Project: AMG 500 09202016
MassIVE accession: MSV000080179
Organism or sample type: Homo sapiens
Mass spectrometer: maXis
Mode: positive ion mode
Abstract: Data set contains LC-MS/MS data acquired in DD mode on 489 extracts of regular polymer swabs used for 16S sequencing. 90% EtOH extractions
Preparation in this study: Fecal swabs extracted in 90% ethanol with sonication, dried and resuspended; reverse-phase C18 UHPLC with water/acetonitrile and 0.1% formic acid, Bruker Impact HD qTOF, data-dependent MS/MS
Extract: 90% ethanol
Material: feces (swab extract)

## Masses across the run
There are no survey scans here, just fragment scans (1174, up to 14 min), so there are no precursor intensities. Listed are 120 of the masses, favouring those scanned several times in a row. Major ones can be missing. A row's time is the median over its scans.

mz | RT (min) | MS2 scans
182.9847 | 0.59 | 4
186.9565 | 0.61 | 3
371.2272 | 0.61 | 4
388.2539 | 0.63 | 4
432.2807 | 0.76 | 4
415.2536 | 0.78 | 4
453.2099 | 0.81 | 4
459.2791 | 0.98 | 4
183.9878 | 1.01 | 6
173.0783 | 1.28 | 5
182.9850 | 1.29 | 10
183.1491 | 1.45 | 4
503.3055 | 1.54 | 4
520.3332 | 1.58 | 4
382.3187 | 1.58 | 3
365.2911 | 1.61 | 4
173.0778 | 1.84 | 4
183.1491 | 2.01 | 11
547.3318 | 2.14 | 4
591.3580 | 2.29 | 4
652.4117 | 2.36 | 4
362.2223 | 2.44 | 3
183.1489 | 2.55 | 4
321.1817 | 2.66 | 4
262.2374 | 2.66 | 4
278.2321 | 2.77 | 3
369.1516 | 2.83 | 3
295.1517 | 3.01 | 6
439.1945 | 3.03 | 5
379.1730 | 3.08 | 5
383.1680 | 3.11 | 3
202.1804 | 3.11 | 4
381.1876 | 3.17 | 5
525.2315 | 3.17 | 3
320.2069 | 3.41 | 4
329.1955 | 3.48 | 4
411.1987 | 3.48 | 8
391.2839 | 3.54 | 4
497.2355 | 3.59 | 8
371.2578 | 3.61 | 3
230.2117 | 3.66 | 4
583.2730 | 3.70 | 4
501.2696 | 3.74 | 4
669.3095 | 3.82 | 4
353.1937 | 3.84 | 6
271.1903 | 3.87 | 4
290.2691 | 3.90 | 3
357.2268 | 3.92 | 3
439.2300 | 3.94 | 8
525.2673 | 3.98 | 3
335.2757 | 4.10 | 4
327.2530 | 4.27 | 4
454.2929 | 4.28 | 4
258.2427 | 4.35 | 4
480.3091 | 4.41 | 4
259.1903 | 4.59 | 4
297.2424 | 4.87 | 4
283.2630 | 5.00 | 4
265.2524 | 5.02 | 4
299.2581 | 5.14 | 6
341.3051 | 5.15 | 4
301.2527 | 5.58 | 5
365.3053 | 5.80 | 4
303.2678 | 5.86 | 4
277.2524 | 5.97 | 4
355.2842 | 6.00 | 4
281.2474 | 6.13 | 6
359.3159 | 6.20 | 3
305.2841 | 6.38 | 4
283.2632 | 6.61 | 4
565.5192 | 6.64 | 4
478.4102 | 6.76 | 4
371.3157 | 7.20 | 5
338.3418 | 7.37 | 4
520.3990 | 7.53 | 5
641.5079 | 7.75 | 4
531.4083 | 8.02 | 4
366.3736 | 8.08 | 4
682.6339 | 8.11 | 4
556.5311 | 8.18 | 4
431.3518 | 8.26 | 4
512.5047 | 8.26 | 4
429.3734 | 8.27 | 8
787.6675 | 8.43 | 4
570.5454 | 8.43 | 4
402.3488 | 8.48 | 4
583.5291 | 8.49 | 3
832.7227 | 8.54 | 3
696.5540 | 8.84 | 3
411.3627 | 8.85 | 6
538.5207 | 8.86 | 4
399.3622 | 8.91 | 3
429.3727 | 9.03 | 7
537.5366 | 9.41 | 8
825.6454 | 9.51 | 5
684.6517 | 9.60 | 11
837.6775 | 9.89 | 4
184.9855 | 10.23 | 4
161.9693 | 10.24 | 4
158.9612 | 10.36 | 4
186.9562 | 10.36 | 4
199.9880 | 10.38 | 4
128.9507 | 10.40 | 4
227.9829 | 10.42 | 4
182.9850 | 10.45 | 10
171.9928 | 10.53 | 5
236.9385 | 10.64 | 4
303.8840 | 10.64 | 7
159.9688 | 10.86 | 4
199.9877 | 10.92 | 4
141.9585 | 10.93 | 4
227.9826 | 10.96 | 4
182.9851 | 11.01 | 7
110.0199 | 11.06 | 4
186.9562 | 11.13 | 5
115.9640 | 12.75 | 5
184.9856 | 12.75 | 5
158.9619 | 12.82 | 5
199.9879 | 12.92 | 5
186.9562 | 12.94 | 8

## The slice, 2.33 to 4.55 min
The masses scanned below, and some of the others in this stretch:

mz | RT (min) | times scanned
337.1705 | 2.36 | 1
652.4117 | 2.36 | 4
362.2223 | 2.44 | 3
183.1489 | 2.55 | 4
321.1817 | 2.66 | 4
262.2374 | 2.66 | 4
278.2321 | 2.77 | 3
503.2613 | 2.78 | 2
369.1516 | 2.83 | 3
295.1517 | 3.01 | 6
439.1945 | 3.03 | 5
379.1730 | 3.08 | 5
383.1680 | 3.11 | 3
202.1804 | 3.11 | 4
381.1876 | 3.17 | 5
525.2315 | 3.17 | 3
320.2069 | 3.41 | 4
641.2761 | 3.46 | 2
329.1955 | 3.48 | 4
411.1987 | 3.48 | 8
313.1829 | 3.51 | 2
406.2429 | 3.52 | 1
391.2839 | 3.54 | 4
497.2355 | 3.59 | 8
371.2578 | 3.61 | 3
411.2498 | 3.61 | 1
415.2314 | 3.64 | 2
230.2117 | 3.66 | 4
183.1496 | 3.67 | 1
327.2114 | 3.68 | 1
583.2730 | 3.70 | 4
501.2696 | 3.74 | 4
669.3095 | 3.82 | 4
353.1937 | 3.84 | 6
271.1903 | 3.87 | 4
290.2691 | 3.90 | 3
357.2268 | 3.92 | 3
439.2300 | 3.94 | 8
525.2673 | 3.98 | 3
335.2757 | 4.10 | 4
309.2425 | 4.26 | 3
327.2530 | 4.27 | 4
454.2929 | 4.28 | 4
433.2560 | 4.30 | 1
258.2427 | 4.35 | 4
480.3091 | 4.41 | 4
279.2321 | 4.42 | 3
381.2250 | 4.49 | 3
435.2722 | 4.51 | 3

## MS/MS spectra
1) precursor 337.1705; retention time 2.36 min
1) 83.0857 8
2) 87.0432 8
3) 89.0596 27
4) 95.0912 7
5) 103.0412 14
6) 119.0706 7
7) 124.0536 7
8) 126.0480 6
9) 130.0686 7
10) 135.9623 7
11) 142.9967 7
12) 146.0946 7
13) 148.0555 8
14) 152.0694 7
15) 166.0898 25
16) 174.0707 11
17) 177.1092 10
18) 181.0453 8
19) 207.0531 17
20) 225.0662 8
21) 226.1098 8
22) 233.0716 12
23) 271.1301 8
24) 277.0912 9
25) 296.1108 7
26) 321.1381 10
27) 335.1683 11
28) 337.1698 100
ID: Low-mass fragments fit 119.0706 C5H11O3+, 89.0596 C4H9O2+, 83.0857 C6H11+. Often a marker: 89.0596 (polyethylene glycol unit); isomers are possible.

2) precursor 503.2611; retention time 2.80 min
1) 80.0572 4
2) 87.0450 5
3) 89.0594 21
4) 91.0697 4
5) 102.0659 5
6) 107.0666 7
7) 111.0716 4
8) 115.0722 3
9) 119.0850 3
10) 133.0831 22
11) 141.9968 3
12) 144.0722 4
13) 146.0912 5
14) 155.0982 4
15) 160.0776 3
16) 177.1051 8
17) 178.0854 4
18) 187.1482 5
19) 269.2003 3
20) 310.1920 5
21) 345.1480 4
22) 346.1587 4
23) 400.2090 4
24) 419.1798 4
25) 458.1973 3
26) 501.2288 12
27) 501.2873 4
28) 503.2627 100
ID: Best ion formula, uncertain: C26H40NaO8+. This ion alone may not settle the call.

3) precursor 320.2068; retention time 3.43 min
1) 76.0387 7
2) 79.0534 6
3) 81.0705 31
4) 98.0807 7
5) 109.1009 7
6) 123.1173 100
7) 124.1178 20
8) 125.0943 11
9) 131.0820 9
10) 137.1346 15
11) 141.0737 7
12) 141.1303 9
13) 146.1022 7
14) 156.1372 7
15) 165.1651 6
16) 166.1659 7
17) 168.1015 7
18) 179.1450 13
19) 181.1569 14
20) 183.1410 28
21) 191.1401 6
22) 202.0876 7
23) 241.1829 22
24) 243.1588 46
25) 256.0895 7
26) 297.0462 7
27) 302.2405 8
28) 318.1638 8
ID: Best ion formula, uncertain: C15H30NO6+.

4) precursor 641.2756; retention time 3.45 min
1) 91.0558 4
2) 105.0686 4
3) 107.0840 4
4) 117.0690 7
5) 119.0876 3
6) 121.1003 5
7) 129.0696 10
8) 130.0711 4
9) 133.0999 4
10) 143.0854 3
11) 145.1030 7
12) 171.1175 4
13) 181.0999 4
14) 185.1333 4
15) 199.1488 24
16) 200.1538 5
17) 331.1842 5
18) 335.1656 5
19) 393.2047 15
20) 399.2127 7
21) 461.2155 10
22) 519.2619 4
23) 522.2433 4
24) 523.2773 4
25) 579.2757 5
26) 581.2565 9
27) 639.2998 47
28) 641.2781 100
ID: Low-mass fragments fit 143.0854 C11H11+, 129.0696 C10H9+.

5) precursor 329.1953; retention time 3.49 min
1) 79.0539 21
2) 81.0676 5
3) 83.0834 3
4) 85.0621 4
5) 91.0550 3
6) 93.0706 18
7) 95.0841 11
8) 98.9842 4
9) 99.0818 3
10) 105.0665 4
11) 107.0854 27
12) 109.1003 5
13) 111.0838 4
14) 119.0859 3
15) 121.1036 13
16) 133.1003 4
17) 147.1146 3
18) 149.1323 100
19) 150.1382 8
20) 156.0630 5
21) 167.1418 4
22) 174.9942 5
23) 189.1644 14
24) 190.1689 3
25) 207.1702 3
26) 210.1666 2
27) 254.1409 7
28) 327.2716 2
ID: Neutral losses: C6H12O6 to 149.1323. C17H29O6+; most likely C17H28O6 as [M+H]+. No structure assigned. A better scan would help confirm this.

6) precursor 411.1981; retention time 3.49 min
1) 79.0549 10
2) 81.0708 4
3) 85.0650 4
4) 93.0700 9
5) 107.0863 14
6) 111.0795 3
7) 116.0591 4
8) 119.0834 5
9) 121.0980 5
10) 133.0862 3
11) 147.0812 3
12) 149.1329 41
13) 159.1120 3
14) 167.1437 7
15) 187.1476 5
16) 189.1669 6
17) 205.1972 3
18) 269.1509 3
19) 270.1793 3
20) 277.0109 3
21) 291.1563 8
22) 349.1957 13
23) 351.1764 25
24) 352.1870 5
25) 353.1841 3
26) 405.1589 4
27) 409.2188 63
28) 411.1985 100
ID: Neutral losses: C2H4O2 to 351.1764. C19H32NaO8+; most likely C19H32O8 as [M+Na]+. No structure assigned.

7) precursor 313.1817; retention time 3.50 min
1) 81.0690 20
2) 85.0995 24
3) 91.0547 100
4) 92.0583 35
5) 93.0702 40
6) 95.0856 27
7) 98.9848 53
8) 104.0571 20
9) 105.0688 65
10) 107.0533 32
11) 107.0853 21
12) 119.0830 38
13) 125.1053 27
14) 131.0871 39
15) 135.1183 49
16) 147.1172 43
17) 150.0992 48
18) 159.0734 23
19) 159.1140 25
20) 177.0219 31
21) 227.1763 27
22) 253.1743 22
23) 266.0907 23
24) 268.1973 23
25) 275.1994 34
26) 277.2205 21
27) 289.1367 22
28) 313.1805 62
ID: Low-mass fragments fit 107.0853 C8H11+, 95.0856 C7H11+, 93.0702 C7H9+.

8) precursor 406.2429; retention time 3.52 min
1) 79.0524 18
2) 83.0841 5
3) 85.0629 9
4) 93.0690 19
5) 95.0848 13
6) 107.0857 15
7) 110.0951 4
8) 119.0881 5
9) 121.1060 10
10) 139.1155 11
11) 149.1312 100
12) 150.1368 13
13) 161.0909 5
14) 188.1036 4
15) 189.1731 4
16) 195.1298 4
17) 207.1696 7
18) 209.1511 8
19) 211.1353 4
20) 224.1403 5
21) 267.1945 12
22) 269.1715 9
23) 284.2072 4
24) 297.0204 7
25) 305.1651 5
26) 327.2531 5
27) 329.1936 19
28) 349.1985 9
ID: Elutes with scan 6, and together they fit one molecule, C19H32O8, as [M+Na]+ there and [M+NH4]+ here. So this ion is probably C19H36NO8+.

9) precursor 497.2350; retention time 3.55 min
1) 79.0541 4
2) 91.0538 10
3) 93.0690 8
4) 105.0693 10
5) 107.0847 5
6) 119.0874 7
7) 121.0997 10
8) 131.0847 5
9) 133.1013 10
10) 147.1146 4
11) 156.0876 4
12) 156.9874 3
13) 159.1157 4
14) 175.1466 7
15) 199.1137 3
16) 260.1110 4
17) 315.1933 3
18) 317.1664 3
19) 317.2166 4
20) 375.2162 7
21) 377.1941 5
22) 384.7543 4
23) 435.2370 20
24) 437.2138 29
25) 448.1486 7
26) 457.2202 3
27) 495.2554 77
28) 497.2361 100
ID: Neutral losses: C2H4O2 to 437.2138. Low-mass fragments fit 133.1013 C10H13+, 105.0693 C8H9+, 91.0538 C7H7+.

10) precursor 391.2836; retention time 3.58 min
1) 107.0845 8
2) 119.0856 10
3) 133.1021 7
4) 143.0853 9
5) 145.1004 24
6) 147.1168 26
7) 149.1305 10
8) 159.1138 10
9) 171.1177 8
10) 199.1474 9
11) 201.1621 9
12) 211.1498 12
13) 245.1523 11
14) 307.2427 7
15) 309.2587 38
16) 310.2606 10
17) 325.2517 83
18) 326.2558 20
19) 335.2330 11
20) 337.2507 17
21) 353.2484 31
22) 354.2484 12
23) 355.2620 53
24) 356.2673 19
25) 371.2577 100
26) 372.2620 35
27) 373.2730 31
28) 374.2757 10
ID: Neutral losses: H2O to 373.2730, 2 H2O to 355.2620, 3 H2O to 337.2507. Composition C24H39O4+; not identified further.

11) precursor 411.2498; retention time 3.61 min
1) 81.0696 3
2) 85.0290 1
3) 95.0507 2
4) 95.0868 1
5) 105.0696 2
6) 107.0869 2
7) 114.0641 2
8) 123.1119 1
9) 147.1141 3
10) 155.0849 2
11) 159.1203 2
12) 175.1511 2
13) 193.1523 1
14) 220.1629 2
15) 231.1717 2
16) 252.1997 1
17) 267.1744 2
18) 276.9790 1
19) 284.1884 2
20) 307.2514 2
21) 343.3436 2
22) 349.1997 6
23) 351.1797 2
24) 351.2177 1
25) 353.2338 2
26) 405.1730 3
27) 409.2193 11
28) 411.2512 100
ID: Best ion formula, uncertain: C24H36NaO4+. A better scan would help confirm this.

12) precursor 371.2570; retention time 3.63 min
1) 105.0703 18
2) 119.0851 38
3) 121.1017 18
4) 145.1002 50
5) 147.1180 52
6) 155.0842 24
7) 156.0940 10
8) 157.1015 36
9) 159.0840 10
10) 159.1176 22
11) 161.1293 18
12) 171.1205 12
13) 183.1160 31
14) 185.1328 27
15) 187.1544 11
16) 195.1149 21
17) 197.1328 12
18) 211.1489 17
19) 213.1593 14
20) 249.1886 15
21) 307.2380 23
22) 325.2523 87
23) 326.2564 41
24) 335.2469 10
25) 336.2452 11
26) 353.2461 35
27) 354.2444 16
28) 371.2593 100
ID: Neutral losses: H2O to 353.2461, CH2O2 to 325.2523. Composition C24H35O3+; not identified further. A better scan would help confirm this.
Ranked candidates for C24H36O4 [M+H-H2O]+:
3,12-Diketocholanic acid, CC(CCC(=O)O)C1CCC2C3CCC4CC(=O)CCC4(C)C3CC(=O)C12C, p=0.33
3,6-Diketocholanic acid, CC(CCC(=O)O)C1CCC2C3CC(=O)C4CC(=O)CCC4(C)C3CCC12C, p=0.03
3,7-Diketocholanic acid, CC(CCC(=O)O)C1CCC2C3C(=O)CC4CC(=O)CCC4(C)C3CCC12C, p=0.03
something else, p=0.61

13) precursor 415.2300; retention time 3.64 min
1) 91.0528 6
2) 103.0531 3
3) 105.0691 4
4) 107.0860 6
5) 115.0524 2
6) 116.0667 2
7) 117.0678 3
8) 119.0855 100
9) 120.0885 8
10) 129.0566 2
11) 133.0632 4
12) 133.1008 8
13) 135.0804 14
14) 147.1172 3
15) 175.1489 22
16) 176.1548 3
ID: Best ion formula, uncertain: C19H36NaO8+. This ion alone may not settle the call.

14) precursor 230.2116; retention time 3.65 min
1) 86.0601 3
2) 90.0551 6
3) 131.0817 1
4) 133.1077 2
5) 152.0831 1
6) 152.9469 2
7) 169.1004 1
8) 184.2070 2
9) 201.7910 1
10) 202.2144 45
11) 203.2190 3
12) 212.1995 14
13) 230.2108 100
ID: Composition C13H28NO2+; not identified further. A better scan would help confirm this.

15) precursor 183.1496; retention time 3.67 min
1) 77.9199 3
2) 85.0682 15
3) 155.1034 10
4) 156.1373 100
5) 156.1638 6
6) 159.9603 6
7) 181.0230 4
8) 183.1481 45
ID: C10H19N2O+; most likely C10H18N2O as [M+H]+. No structure assigned. A better scan would help confirm this.

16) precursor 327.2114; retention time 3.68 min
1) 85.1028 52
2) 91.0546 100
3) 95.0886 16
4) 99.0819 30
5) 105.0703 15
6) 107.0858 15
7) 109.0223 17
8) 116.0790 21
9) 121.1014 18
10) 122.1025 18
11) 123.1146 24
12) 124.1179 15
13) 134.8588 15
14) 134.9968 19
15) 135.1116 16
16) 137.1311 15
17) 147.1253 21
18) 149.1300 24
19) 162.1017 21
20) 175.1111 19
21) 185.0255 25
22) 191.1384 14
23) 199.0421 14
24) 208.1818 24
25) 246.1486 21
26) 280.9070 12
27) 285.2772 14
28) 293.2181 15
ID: Low-mass fragments fit 121.1014 C9H13+, 107.0858 C8H11+.

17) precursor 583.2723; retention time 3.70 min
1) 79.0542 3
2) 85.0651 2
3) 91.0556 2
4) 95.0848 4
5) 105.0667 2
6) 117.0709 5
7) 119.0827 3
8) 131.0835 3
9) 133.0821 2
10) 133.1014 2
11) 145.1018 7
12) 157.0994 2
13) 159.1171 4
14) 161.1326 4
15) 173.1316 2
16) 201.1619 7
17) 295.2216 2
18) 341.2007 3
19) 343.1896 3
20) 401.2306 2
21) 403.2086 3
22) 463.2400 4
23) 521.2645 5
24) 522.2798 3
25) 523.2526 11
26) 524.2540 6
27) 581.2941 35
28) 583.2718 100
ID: Best ion formula, uncertain: C27H44NaO12+. A better scan would help confirm this.

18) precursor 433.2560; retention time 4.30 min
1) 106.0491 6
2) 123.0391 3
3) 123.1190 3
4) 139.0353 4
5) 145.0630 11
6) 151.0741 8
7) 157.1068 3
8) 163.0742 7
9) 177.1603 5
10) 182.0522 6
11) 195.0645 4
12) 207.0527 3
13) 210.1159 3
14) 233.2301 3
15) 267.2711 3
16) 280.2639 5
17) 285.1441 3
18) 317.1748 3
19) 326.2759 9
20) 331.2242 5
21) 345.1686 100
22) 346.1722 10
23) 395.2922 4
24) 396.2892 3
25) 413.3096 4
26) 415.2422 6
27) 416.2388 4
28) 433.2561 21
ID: Best ion formula, uncertain: C23H38NaO6+.

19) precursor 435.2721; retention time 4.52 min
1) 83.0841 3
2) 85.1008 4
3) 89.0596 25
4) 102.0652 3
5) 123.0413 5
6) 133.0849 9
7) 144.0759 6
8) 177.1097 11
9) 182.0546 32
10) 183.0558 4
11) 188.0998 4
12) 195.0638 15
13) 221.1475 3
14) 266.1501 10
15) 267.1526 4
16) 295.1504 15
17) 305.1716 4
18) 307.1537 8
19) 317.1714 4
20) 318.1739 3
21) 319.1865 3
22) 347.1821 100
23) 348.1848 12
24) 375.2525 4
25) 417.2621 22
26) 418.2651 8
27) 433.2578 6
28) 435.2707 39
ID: Neutral losses: H2O to 417.2621. Best ion formula, uncertain: C23H40NaO6+. This spectrum alone may not be enough to confirm it.

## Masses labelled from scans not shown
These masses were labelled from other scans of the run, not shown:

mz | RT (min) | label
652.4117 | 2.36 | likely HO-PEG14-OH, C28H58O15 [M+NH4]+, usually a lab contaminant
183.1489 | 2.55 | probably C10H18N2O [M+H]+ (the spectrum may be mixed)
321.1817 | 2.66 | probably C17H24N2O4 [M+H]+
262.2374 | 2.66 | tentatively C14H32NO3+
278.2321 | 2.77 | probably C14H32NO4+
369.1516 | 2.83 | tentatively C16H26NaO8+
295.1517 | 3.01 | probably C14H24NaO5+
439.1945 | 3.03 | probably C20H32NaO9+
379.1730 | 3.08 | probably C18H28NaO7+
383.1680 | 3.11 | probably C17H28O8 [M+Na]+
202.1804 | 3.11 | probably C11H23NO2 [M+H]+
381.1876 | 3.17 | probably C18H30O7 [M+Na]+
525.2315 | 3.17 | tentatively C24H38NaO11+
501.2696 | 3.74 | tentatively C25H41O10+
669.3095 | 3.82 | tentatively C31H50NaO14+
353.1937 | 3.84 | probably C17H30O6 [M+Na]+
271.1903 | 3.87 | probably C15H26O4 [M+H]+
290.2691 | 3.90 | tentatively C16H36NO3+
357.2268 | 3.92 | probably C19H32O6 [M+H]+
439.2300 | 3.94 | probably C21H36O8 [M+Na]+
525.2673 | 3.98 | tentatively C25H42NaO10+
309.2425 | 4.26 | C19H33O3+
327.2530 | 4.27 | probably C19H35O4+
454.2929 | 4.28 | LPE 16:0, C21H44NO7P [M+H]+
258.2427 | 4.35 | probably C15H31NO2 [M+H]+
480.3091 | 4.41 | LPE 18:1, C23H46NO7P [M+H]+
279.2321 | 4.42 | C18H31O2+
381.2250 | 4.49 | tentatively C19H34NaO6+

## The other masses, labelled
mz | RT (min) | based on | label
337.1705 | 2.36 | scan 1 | unknown
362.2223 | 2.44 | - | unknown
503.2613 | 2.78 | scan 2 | tentatively C26H40NaO8+
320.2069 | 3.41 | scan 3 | tentatively C15H30NO6+
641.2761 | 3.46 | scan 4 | unknown
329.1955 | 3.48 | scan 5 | probably C17H28O6 [M+H]+
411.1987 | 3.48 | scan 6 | probably C19H32O8 [M+Na]+
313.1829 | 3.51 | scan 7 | unknown
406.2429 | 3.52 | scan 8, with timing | probably [M+NH4]+ of the molecule that gives 411.1987 (C19H32O8)
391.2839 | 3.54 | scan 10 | probably C24H39O4+
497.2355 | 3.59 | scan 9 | unknown
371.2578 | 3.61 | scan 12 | probably C24H35O3+
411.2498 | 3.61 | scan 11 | tentatively C24H36NaO4+
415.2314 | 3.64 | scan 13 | tentatively C19H36NaO8+
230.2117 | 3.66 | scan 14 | probably C13H28NO2+
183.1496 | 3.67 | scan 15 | probably C10H18N2O [M+H]+
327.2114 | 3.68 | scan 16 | unknown
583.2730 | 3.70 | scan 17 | tentatively C27H44NaO12+
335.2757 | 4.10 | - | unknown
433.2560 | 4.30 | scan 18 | tentatively C23H38NaO6+
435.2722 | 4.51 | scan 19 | tentatively C23H40NaO6+

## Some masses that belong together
- At 3.48 min, 2 masses probably come from one molecule, C19H32O8: 411.1987 [M+Na]+ and 406.2429 [M+NH4]+.